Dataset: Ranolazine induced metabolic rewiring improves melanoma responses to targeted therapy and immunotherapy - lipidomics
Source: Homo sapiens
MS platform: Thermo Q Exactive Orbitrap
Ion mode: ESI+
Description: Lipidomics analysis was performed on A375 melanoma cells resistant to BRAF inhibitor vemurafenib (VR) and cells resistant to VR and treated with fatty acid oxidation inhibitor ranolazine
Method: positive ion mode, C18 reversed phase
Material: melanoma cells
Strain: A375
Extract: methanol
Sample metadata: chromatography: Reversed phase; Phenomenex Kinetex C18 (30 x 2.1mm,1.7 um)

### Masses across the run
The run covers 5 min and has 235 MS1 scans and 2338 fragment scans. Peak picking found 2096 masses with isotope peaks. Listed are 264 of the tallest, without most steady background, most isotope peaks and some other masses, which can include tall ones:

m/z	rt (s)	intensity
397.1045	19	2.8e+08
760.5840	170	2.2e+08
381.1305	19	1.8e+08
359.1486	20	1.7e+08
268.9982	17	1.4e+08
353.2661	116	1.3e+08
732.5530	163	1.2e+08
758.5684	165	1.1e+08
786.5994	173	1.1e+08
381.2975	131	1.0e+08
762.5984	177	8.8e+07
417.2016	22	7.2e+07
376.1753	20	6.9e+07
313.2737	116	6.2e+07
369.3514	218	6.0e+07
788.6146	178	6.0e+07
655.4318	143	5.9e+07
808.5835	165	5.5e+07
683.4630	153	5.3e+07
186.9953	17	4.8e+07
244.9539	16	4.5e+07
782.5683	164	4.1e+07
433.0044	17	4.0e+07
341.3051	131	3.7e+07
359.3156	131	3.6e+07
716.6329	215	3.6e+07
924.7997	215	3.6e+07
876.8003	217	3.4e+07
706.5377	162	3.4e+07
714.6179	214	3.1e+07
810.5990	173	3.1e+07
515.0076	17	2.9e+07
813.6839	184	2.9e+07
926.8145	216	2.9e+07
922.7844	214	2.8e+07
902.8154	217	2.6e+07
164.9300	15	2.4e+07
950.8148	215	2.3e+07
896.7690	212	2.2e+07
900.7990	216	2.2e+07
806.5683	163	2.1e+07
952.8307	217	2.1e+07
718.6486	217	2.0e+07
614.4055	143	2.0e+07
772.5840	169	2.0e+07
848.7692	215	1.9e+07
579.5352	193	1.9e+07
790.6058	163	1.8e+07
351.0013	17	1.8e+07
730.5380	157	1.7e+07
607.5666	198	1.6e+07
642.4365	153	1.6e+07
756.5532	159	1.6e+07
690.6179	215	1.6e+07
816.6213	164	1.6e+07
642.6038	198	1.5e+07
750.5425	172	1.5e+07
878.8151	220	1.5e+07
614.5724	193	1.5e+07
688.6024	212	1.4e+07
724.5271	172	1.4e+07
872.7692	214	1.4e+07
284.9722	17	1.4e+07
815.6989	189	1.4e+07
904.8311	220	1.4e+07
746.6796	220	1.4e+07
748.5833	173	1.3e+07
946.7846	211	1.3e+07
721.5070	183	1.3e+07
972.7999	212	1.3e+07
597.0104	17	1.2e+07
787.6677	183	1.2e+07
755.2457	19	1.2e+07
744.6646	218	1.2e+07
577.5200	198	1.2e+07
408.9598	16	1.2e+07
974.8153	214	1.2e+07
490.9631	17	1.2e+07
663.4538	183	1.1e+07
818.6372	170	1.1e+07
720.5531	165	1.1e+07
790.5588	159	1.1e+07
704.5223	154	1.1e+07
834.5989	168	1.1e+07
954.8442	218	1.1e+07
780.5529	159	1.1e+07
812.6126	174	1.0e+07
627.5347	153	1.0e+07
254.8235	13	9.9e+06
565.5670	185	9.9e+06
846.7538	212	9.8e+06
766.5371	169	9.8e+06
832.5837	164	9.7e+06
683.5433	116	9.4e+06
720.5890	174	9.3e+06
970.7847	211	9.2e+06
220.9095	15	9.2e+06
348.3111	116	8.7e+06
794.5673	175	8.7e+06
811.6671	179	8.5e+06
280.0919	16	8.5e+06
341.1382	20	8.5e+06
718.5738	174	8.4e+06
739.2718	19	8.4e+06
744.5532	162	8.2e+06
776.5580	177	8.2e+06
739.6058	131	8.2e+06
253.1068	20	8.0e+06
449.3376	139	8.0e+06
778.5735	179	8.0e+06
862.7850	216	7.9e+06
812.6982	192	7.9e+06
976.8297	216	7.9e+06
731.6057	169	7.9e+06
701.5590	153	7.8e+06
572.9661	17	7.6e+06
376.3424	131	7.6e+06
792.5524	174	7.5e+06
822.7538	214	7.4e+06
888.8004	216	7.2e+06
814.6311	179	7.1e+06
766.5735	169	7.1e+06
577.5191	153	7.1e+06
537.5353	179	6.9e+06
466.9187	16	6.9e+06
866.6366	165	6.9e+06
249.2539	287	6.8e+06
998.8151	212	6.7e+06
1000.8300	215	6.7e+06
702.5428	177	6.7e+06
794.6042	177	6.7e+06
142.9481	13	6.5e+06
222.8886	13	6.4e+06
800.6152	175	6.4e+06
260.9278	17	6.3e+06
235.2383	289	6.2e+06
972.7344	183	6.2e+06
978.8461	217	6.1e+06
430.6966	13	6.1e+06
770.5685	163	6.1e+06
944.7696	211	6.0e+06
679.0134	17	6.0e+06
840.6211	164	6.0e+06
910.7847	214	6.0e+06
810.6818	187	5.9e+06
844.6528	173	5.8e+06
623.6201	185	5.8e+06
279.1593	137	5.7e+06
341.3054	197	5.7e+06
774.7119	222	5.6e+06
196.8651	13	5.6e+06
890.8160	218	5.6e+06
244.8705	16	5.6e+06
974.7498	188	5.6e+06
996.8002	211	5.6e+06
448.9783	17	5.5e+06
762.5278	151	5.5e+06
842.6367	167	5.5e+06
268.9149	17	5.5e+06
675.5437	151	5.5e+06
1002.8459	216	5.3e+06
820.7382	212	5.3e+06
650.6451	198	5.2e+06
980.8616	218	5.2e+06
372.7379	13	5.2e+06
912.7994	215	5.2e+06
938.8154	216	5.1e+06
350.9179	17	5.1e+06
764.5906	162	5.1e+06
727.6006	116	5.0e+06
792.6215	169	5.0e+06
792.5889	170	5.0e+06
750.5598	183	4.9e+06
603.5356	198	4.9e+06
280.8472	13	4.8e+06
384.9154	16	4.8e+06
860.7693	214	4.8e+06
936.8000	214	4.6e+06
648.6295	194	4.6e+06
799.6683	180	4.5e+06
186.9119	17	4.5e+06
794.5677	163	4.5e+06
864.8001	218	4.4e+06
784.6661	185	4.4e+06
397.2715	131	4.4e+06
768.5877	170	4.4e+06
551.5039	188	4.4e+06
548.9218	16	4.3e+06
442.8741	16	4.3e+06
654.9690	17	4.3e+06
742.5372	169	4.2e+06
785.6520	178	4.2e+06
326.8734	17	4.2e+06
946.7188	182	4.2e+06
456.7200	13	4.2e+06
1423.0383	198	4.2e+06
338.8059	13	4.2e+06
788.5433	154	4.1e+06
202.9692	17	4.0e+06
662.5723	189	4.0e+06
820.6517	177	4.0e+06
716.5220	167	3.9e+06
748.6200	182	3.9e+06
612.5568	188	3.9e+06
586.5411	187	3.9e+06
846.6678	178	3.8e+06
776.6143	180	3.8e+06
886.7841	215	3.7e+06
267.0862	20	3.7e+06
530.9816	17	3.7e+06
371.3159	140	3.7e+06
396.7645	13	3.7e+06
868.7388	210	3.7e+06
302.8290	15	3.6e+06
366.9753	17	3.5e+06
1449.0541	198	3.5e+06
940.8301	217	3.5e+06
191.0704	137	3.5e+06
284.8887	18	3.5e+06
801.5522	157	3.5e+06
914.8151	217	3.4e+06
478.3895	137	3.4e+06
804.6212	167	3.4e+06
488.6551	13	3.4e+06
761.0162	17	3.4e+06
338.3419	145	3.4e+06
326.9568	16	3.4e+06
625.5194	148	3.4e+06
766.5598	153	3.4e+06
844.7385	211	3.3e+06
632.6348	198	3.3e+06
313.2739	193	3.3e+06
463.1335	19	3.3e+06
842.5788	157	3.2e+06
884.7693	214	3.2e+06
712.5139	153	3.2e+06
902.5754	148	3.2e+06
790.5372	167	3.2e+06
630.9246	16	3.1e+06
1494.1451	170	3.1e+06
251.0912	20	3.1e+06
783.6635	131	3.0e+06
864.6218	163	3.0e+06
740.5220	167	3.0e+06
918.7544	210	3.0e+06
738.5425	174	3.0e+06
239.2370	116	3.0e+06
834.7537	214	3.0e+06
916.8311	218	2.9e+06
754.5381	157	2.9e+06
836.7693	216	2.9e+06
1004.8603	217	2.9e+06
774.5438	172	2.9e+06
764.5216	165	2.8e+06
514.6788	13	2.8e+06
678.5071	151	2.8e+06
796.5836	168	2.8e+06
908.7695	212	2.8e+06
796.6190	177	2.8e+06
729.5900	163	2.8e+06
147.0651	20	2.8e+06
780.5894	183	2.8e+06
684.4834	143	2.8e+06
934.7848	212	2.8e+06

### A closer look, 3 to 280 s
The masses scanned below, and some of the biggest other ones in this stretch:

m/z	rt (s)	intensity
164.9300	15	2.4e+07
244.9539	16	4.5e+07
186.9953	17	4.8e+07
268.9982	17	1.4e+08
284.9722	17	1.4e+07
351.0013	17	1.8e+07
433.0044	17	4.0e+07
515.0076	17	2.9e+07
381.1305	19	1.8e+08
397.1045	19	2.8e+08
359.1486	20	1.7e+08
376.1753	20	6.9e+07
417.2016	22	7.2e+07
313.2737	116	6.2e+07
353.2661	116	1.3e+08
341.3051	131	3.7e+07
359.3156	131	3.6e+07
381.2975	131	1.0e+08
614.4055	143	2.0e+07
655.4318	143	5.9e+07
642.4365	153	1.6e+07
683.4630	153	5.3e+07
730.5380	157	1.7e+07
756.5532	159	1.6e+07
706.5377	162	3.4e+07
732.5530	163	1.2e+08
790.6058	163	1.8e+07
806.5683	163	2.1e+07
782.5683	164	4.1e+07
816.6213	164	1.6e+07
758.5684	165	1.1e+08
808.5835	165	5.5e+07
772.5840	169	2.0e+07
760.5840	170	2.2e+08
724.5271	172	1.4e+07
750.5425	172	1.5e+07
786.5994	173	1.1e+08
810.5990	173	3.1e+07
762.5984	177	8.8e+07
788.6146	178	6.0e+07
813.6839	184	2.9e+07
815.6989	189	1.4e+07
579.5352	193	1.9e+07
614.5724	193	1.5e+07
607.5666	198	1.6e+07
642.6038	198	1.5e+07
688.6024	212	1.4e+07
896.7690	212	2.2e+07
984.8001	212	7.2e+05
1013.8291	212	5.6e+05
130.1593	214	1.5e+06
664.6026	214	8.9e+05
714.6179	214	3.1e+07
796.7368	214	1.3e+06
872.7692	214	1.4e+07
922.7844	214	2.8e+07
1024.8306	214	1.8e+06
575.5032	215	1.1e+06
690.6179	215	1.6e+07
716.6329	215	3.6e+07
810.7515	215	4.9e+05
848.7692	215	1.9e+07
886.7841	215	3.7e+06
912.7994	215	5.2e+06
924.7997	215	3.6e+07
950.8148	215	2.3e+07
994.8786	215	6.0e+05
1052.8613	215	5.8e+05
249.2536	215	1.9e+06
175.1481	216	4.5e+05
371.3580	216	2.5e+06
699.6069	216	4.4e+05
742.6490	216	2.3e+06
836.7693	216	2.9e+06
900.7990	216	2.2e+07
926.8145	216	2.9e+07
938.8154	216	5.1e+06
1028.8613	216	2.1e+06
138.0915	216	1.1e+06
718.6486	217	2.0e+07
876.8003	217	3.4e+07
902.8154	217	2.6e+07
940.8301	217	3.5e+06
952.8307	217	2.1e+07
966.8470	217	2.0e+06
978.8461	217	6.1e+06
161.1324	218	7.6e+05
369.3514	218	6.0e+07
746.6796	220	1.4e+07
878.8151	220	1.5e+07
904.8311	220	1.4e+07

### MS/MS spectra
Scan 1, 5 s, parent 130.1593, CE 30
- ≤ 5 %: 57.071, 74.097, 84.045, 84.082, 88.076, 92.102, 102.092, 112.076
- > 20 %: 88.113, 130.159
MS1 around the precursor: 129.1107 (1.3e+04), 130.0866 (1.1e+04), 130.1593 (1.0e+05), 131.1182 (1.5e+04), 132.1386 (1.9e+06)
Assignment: Composition C8H20N+; not identified further. (p = 1.00). Likely class: Organonitrogen compounds.
Assigned peaks: 57.071 C4H9+ loss of C4H11N; 74.097 C4H12N+ loss of C4H8; 88.113 C5H14N+ loss of C3H6; 130.159 C8H20N+ precursor

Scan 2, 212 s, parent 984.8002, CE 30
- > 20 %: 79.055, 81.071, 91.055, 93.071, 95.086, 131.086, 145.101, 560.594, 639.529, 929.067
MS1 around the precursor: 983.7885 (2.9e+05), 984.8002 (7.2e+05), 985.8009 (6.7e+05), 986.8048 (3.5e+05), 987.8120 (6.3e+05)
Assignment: Ion formula probably C64H106NO6+.
Assigned peaks: 79.055 C6H7+; 81.071 C6H9+; 91.055 C7H7+; 93.071 C7H9+; 95.086 C7H11+; 131.086 C10H11+; 145.101 C11H13+

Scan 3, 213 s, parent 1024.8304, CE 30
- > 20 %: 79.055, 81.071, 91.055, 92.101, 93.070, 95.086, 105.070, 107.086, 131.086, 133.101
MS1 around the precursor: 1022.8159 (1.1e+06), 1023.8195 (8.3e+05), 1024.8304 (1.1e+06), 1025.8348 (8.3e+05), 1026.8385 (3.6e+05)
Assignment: Ion formula probably C67H110NO6+.
Assigned peaks: 79.055 C6H7+; 81.071 C6H9+; 91.055 C7H7+; 93.070 C7H9+; 95.086 C7H11+; 105.070 C8H9+; 107.086 C8H11+; 131.086 C10H11+; 133.101 C10H13+

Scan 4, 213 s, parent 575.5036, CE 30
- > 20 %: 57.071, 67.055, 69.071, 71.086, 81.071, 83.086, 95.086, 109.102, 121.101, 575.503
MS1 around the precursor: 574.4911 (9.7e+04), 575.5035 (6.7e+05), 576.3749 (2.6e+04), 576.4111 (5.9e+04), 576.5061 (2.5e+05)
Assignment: By mass alone: 121.101 C9H13+, 109.102 C8H13+, 95.086 C7H11+, 83.086 C6H11+, 81.071 C6H9+, 71.086 C5H11+, 69.071 C5H9+, 67.055 C5H7+, 57.071 C4H9+. No formula scored well. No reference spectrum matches.

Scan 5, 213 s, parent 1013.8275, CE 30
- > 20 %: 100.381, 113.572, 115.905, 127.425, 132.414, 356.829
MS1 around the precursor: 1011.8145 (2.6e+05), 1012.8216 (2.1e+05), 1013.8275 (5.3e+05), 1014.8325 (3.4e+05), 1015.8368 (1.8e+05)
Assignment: Composition C65H109N2O6+; not identified further. This ion alone may not settle the call. Some main peaks are unassigned, so the spectrum may be mixed.

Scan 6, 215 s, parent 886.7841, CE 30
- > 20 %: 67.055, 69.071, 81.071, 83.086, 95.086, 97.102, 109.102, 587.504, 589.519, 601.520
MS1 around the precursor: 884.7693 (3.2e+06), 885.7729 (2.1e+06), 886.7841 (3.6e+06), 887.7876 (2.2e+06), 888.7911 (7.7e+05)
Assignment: Composition C54H105NNaO6+; not identified further. This ion alone may not settle the call. (p = 0.92).
Assigned peaks: 67.055 C5H7+; 69.071 C5H9+; 81.071 C6H9+; 83.086 C6H11+; 95.086 C7H11+; 97.102 C7H13+; 109.102 C8H13+; 587.504 C36H68NaO4+; 589.519 C36H70NaO4+; 601.520 C37H70NaO4+

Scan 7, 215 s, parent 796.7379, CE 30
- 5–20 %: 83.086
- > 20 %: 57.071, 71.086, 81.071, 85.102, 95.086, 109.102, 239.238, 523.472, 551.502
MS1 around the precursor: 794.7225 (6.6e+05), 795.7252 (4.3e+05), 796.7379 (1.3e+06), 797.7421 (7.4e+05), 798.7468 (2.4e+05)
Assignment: Composition C49H98NO6+; not identified further. (p = 1.00). Likely class: Glycerolipids.
Assigned peaks: 57.071 C4H9+; 71.086 C5H11+; 81.071 C6H9+; 83.086 C6H11+; 85.102 C6H13+; 95.086 C7H11+; 109.102 C8H13+; 239.238 C16H31O+

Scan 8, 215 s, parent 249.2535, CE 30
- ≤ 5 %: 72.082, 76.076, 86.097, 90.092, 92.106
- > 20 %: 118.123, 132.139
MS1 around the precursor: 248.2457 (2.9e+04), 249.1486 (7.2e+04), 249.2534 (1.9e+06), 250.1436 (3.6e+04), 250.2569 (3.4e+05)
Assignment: By mass alone: 132.139 C7H18NO+, 118.123 C6H16NO+. No formula scored well. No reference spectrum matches.

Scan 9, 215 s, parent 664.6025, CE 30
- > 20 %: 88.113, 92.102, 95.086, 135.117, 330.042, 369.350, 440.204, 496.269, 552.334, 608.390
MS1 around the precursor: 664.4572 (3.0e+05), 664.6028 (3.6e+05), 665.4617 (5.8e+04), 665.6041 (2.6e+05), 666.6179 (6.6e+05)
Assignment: Ion formula probably C45H78NO2+. Some main peaks are unassigned, so the spectrum may be mixed.

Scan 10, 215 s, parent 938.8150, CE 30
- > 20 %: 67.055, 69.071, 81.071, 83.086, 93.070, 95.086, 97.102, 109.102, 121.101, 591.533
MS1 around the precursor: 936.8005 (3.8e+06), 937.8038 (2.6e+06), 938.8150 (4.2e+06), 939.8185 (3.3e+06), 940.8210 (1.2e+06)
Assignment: C60H108NO6+; most likely C60H104O6 as [M+NH4]+. No structure assigned. (p = 0.92). Likely class: Glycerolipids.
Assigned peaks: 67.055 C5H7+; 69.071 C5H9+; 81.071 C6H9+; 83.086 C6H11+; 93.070 C7H9+; 95.086 C7H11+; 97.102 C7H13+; 109.102 C8H13+; 121.101 C9H13+

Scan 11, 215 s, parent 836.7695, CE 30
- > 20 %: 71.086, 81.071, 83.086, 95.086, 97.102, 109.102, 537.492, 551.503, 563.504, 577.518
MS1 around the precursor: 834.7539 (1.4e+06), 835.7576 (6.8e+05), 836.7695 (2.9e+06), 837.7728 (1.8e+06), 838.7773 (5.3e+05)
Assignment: Lipid: TG 49:1 (C52H98O6, [M+NH4]+).
Assigned peaks: 71.086 C5H11+; 81.071 C6H9+; 83.086 C6H11+; 95.086 C7H11+; 97.102 C7H13+; 109.102 C8H13+; 537.492 C34H65O4+

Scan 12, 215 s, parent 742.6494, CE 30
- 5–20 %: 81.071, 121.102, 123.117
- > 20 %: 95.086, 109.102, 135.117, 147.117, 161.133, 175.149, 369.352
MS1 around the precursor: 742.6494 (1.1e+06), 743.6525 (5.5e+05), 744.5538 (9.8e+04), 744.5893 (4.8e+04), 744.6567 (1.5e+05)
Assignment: Fragments are those of a cholesteryl ester. Mass fits CE 24:6, C51H80O2, as [M+NH4]+. The chain is known only by its carbons and double bonds.
Assigned peaks: 81.071 C6H9+; 95.086 C7H11+; 109.102 C8H13+; 121.102 C9H13+; 123.117 C9H15+; 135.117 C10H15+; 147.117 C11H15+; 161.133 C12H17+; 175.149 C13H19+

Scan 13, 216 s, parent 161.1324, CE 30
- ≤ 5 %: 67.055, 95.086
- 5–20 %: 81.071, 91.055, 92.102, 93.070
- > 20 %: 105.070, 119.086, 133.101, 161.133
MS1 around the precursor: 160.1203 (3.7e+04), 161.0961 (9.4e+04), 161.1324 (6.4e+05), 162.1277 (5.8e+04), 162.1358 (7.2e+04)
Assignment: Composition C12H17+; not identified further. May be an in-source fragment. (p = 0.99).
Assigned peaks: 67.055 C5H7+ loss of C7H10; 81.071 C6H9+ loss of C6H8; 91.055 C7H7+ loss of C5H10; 93.070 C7H9+ loss of C5H8; 95.086 C7H11+ loss of C5H6; 105.070 C8H9+ loss of C4H8; 119.086 C9H11+ loss of C3H6; 133.101 C10H13+ loss of C2H4; 161.133 C12H17+ precursor

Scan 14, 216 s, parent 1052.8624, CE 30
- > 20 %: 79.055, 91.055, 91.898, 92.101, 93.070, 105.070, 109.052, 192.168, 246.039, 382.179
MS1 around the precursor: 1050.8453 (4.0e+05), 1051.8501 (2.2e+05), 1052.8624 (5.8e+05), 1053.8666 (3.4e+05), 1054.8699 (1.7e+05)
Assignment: Ion formula probably C69H114NO6+. (p = 0.59).
Assigned peaks: 79.055 C6H7+; 91.055 C7H7+; 93.070 C7H9+; 105.070 C8H9+; 382.179 C23H26O5+•

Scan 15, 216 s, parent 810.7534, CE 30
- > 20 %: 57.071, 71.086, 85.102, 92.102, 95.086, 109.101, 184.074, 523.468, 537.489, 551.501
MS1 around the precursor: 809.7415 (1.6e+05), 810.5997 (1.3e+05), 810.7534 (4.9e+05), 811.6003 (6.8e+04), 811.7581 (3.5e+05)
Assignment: By mass alone: 109.101 C8H13+, 95.086 C7H11+, 85.102 C6H13+, 71.086 C5H11+, 57.071 C4H9+. No formula scored well. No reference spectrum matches.

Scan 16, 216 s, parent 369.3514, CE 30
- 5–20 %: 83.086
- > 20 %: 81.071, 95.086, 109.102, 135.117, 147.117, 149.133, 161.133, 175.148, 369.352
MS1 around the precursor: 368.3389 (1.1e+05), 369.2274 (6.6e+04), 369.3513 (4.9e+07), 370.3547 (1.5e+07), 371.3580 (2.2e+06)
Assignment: Composition C27H45+; not identified further. (p = 1.00). Likely class: Steroids and steroid derivatives. May be an in-source fragment.
Assigned peaks: 81.071 C6H9+; 83.086 C6H11+; 95.086 C7H11+; 109.102 C8H13+; 135.117 C10H15+; 147.117 C11H15+; 149.133 C11H17+; 161.133 C12H17+; 175.148 C13H19+; 369.352 C27H45+ precursor

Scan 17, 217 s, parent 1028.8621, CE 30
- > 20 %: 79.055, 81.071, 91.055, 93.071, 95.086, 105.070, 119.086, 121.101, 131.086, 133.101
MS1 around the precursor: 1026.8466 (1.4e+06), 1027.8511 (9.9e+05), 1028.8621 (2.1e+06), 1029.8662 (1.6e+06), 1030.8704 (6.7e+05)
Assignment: Composition C65H115NNaO6+; not identified further. This ion alone may not settle the call. (p = 0.98).
Assigned peaks: 79.055 C6H7+; 81.071 C6H9+; 91.055 C7H7+; 93.071 C7H9+; 95.086 C7H11+; 105.070 C8H9+; 119.086 C9H11+; 121.101 C9H13+; 131.086 C10H11+; 133.101 C10H13+

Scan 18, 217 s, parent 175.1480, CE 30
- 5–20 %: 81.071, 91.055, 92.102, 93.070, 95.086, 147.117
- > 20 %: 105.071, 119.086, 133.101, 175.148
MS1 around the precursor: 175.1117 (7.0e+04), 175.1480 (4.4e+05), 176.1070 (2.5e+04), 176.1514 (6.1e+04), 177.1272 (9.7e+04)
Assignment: Appears at about the same time as scan 12, which has this ion among its fragments, so it may be a piece formed before the scan. Without that clue: Composition C13H19+; not identified further. (p = 1.00).
Assigned peaks: 81.071 C6H9+ loss of C7H10; 91.055 C7H7+ loss of C6H12; 93.070 C7H9+ loss of C6H10; 95.086 C7H11+ loss of C6H8; 105.071 C8H9+ loss of C5H10; 119.086 C9H11+ loss of C4H8; 133.101 C10H13+ loss of C3H6; 147.117 C11H15+ loss of C2H4; 175.148 C13H19+ precursor

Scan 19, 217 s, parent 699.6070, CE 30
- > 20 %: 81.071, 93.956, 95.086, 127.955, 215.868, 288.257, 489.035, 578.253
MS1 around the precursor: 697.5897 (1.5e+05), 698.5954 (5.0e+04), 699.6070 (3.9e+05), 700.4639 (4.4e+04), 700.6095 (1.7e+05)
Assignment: Composition C49H79O2+; not identified further. This ion alone may not settle the call. Some main peaks are unassigned, so the spectrum may be mixed.

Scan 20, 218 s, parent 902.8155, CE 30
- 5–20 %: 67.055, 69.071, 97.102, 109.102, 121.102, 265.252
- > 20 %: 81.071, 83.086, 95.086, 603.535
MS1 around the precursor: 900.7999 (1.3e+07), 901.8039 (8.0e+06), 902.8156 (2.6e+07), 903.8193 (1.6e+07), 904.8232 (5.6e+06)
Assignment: triacylglycerol; TG 54:3; C57H104O6; [M+NH4]+.
Assigned peaks: 67.055 C5H7+; 69.071 C5H9+; 81.071 C6H9+; 83.086 C6H11+; 95.086 C7H11+; 97.102 C7H13+; 109.102 C8H13+; 121.102 C9H13+

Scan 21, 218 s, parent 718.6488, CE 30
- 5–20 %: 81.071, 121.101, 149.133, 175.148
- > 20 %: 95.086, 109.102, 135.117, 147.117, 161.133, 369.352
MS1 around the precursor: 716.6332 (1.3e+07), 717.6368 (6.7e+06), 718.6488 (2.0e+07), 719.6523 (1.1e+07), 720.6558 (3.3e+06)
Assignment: CE 22:4, C49H80O2, [M+NH4]+; cholesteryl ester by its class-specific fragments.
Assigned peaks: 81.071 C6H9+; 95.086 C7H11+; 109.102 C8H13+; 121.101 C9H13+; 135.117 C10H15+; 147.117 C11H15+; 149.133 C11H17+; 161.133 C12H17+; 175.148 C13H19+

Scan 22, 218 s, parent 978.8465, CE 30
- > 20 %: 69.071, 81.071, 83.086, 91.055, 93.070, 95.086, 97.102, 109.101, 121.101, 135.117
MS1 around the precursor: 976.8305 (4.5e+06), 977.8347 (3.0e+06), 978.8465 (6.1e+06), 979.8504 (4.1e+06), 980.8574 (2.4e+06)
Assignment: Ion formula probably C63H112NO6+.
Assigned peaks: 69.071 C5H9+; 81.071 C6H9+; 83.086 C6H11+; 91.055 C7H7+; 93.070 C7H9+; 95.086 C7H11+; 97.102 C7H13+; 109.101 C8H13+; 121.101 C9H13+; 135.117 C10H15+

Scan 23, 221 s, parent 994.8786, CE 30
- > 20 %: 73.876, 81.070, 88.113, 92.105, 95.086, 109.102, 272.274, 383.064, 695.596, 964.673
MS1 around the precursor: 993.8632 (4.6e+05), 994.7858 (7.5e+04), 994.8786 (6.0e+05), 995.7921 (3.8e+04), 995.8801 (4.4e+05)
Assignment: Ion formula probably C64H116NO6+. A better scan would help confirm this. (p = 0.80).
Assigned peaks: 81.070 C6H9+; 95.086 C7H11+; 109.102 C8H13+

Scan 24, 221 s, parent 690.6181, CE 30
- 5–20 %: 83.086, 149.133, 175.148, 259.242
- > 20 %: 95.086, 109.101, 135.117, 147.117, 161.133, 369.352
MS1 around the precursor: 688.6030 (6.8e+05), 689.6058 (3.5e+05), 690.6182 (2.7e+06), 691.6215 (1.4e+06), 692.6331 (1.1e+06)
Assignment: Level 3: CE 20:4 | C47H76O2 | [M+NH4]+.
Assigned peaks: 83.086 C6H11+; 95.086 C7H11+; 109.101 C8H13+; 135.117 C10H15+; 147.117 C11H15+; 149.133 C11H17+; 161.133 C12H17+

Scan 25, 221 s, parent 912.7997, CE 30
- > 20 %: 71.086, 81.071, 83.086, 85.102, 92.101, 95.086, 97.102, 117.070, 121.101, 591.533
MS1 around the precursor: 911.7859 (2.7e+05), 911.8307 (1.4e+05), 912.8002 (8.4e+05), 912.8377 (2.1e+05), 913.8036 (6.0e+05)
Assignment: Composition C56H107NNaO6+; not identified further. This ion alone may not settle the call. (p = 0.95).
Assigned peaks: 71.086 C5H11+; 81.071 C6H9+; 83.086 C6H11+; 85.102 C6H13+; 95.086 C7H11+; 97.102 C7H13+; 117.070 C9H9+; 121.101 C9H13+

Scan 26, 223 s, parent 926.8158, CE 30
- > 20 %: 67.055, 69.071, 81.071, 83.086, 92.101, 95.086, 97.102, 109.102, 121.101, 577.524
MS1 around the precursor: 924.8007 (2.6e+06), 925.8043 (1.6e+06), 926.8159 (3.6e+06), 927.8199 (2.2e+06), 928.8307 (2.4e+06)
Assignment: Composition C57H109NNaO6+; not identified further. This ion alone may not settle the call. (p = 0.98).
Assigned peaks: 67.055 C5H7+; 69.071 C5H9+; 81.071 C6H9+; 83.086 C6H11+; 95.086 C7H11+; 97.102 C7H13+; 109.102 C8H13+; 121.101 C9H13+; 577.524 C37H69O4+

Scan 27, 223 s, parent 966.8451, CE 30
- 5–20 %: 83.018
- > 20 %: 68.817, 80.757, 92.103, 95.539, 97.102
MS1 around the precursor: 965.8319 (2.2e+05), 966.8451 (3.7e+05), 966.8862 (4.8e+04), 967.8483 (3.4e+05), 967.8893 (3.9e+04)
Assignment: Ion formula probably C62H112NO6+. A better scan would help confirm this. Some main peaks are unassigned, so the spectrum may be mixed.

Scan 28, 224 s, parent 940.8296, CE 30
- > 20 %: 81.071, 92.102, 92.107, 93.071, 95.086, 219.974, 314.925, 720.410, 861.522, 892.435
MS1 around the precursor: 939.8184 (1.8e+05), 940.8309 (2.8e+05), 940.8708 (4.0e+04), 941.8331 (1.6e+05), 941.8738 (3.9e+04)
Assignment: Ion formula probably C58H111NNaO6+. This ion alone may not settle the call. Some main peaks are unassigned, so the spectrum may be mixed.

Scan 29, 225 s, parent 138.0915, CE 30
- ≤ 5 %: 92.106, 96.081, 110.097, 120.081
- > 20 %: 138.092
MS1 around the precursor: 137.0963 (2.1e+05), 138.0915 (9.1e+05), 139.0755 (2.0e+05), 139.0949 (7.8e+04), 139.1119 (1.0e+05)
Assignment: Composition C8H12NO+; not identified further. (p = 1.00).
Assigned peaks: 96.081 C6H10N+ loss of C2H2O; 110.097 C7H12N+ loss of CO; 120.081 C8H10N+ loss of H2O; 138.092 C8H12NO+ precursor

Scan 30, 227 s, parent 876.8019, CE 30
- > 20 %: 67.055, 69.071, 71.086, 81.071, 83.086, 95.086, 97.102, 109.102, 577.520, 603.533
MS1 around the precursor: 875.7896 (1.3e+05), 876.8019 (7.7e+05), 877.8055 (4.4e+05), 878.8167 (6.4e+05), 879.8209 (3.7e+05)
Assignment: Ion formula probably C55H106NO6+.
Assigned peaks: 67.055 C5H7+; 69.071 C5H9+; 71.086 C5H11+; 81.071 C6H9+; 83.086 C6H11+; 95.086 C7H11+; 97.102 C7H13+; 109.102 C8H13+; 577.520 C37H69O4+

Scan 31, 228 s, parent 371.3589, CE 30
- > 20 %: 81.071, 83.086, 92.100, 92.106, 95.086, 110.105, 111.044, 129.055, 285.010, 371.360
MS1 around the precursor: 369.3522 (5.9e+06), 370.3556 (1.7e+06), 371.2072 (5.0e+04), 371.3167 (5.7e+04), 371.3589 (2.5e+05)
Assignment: Ion formula probably C27H45+. The selected precursor is its M+2 isotope peak.

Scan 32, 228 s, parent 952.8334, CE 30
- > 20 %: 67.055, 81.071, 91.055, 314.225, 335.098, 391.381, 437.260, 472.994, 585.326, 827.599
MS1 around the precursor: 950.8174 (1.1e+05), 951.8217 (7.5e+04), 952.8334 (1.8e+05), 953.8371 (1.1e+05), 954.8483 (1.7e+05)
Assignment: Ion formula probably C61H110NO6+.

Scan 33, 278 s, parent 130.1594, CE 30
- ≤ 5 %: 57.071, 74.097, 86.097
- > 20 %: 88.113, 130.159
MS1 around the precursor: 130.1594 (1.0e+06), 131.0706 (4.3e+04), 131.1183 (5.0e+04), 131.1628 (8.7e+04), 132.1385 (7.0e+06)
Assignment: Composition C8H20N+; not identified further. (p = 1.00). Likely class: Organonitrogen compounds.
Assigned peaks: 74.097 C4H12N+ loss of C4H8; 88.113 C5H14N+ loss of C3H6; 130.159 C8H20N+ precursor

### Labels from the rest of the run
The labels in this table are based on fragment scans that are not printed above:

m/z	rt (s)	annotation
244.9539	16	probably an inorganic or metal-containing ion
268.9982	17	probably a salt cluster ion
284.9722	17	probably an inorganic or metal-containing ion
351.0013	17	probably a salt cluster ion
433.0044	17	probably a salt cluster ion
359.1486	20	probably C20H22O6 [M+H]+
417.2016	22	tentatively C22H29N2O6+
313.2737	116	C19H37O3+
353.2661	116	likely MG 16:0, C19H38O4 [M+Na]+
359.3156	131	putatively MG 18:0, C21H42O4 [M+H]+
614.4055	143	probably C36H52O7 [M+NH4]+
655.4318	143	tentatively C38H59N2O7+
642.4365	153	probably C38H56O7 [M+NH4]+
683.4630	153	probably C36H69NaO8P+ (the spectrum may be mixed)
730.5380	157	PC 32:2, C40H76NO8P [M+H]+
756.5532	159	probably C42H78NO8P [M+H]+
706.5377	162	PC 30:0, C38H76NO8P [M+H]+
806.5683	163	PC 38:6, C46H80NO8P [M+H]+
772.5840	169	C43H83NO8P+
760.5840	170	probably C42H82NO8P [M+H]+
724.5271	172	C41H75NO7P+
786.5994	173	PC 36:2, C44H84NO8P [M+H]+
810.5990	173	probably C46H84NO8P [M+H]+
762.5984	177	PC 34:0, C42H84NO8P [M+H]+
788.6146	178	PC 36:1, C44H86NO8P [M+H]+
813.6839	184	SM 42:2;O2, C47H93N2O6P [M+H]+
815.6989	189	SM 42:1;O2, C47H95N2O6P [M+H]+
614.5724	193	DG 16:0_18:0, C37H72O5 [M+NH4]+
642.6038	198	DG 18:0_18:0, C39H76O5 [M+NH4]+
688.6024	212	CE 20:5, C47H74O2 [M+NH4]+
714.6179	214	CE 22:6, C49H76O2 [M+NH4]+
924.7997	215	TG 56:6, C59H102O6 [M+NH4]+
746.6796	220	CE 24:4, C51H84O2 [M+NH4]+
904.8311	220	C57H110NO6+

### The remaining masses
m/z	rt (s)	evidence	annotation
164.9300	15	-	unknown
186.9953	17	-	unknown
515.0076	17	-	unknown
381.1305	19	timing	probably [M+Na]+ of the molecule that gives 359.1486 (C20H22O6)
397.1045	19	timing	probably [M+K]+ of the molecule that gives 359.1486 (C20H22O6)
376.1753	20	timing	probably [M+NH4]+ of the molecule that gives 359.1486 (C20H22O6)
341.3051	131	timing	probably [M+H-H2O]+ of the molecule that gives 359.3156 (putatively MG 18:0)
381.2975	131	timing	probably [M+Na]+ of the molecule that gives 359.3156 (putatively MG 18:0)
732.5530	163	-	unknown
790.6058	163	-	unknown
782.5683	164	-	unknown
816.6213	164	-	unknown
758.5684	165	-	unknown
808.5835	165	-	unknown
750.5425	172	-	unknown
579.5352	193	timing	probably [M+H-H2O]+ of the molecule that gives 614.5724 (DG 16:0_18:0)
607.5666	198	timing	probably [M+H-H2O]+ of the molecule that gives 642.6038 (DG 18:0_18:0)
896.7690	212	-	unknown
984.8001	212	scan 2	tentatively C64H106NO6+
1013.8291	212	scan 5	probably C65H109N2O6+ (the spectrum may be mixed)
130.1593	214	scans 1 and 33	C8H20N+
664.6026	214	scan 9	tentatively C45H78NO2+ (the spectrum may be mixed)
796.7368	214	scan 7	C49H98NO6+
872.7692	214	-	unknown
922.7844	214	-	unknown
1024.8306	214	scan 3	tentatively C67H110NO6+
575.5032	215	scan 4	unknown
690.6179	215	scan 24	CE 20:4, C47H76O2 [M+NH4]+
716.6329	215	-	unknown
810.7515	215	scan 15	unknown
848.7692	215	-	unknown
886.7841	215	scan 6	probably C54H105NNaO6+
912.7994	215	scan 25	probably C56H107NNaO6+
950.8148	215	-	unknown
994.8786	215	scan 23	tentatively C64H116NO6+
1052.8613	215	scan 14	tentatively C69H114NO6+
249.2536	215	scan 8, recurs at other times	unknown (perhaps background, or a peak's tail)
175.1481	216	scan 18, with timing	C13H19+, probably an in-source fragment of the molecule that gives 718.6486 (CE 22:4)
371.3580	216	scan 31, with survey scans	probably an isotope peak of 369.3514
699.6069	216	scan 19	probably C49H79O2+ (the spectrum may be mixed)
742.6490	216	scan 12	CE 24:6, C51H80O2 [M+NH4]+
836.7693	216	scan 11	TG 49:1, C52H98O6 [M+NH4]+
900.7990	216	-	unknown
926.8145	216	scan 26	probably C57H109NNaO6+
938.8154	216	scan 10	probably C60H104O6 [M+NH4]+
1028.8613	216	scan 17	probably C65H115NNaO6+
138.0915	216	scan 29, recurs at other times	C8H12NO+ (perhaps background, or a peak's tail)
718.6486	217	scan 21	CE 22:4, C49H80O2 [M+NH4]+
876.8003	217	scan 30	tentatively C55H106NO6+
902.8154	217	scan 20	TG 54:3, C57H104O6 [M+NH4]+
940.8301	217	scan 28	tentatively C58H111NNaO6+ (the spectrum may be mixed)
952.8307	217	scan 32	tentatively C61H110NO6+
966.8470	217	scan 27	tentatively C62H112NO6+ (the spectrum may be mixed)
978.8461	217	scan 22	tentatively C63H112NO6+
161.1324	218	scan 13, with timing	C12H17+, probably an in-source fragment of the molecule that gives 718.6486 (CE 22:4)
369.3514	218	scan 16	C27H45+
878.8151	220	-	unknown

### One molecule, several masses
- At 20 s, 4 masses probably come from one molecule, C20H22O6: 359.1486 [M+H]+, 381.1305 [M+Na]+, 376.1753 [M+NH4]+ and 397.1045 [M+K]+.
- At 131 s, 3 masses probably come from one molecule, putatively MG 18:0 (C21H42O4): 359.3156 [M+H]+, 381.2975 [M+Na]+ and 341.3051 [M+H-H2O]+.
- At 193 s, 2 masses probably come from one molecule, DG 16:0_18:0 (C37H72O5): 614.5724 [M+NH4]+ and 579.5352 [M+H-H2O]+.
- At 198 s, 2 masses probably come from one molecule, DG 18:0_18:0 (C39H76O5): 642.6038 [M+NH4]+ and 607.5666 [M+H-H2O]+.
- At 217 s, 3 masses probably come from one molecule, CE 22:4 (C49H80O2): 718.6486 [M+NH4]+, 161.1324 fragment and 175.1481 fragment.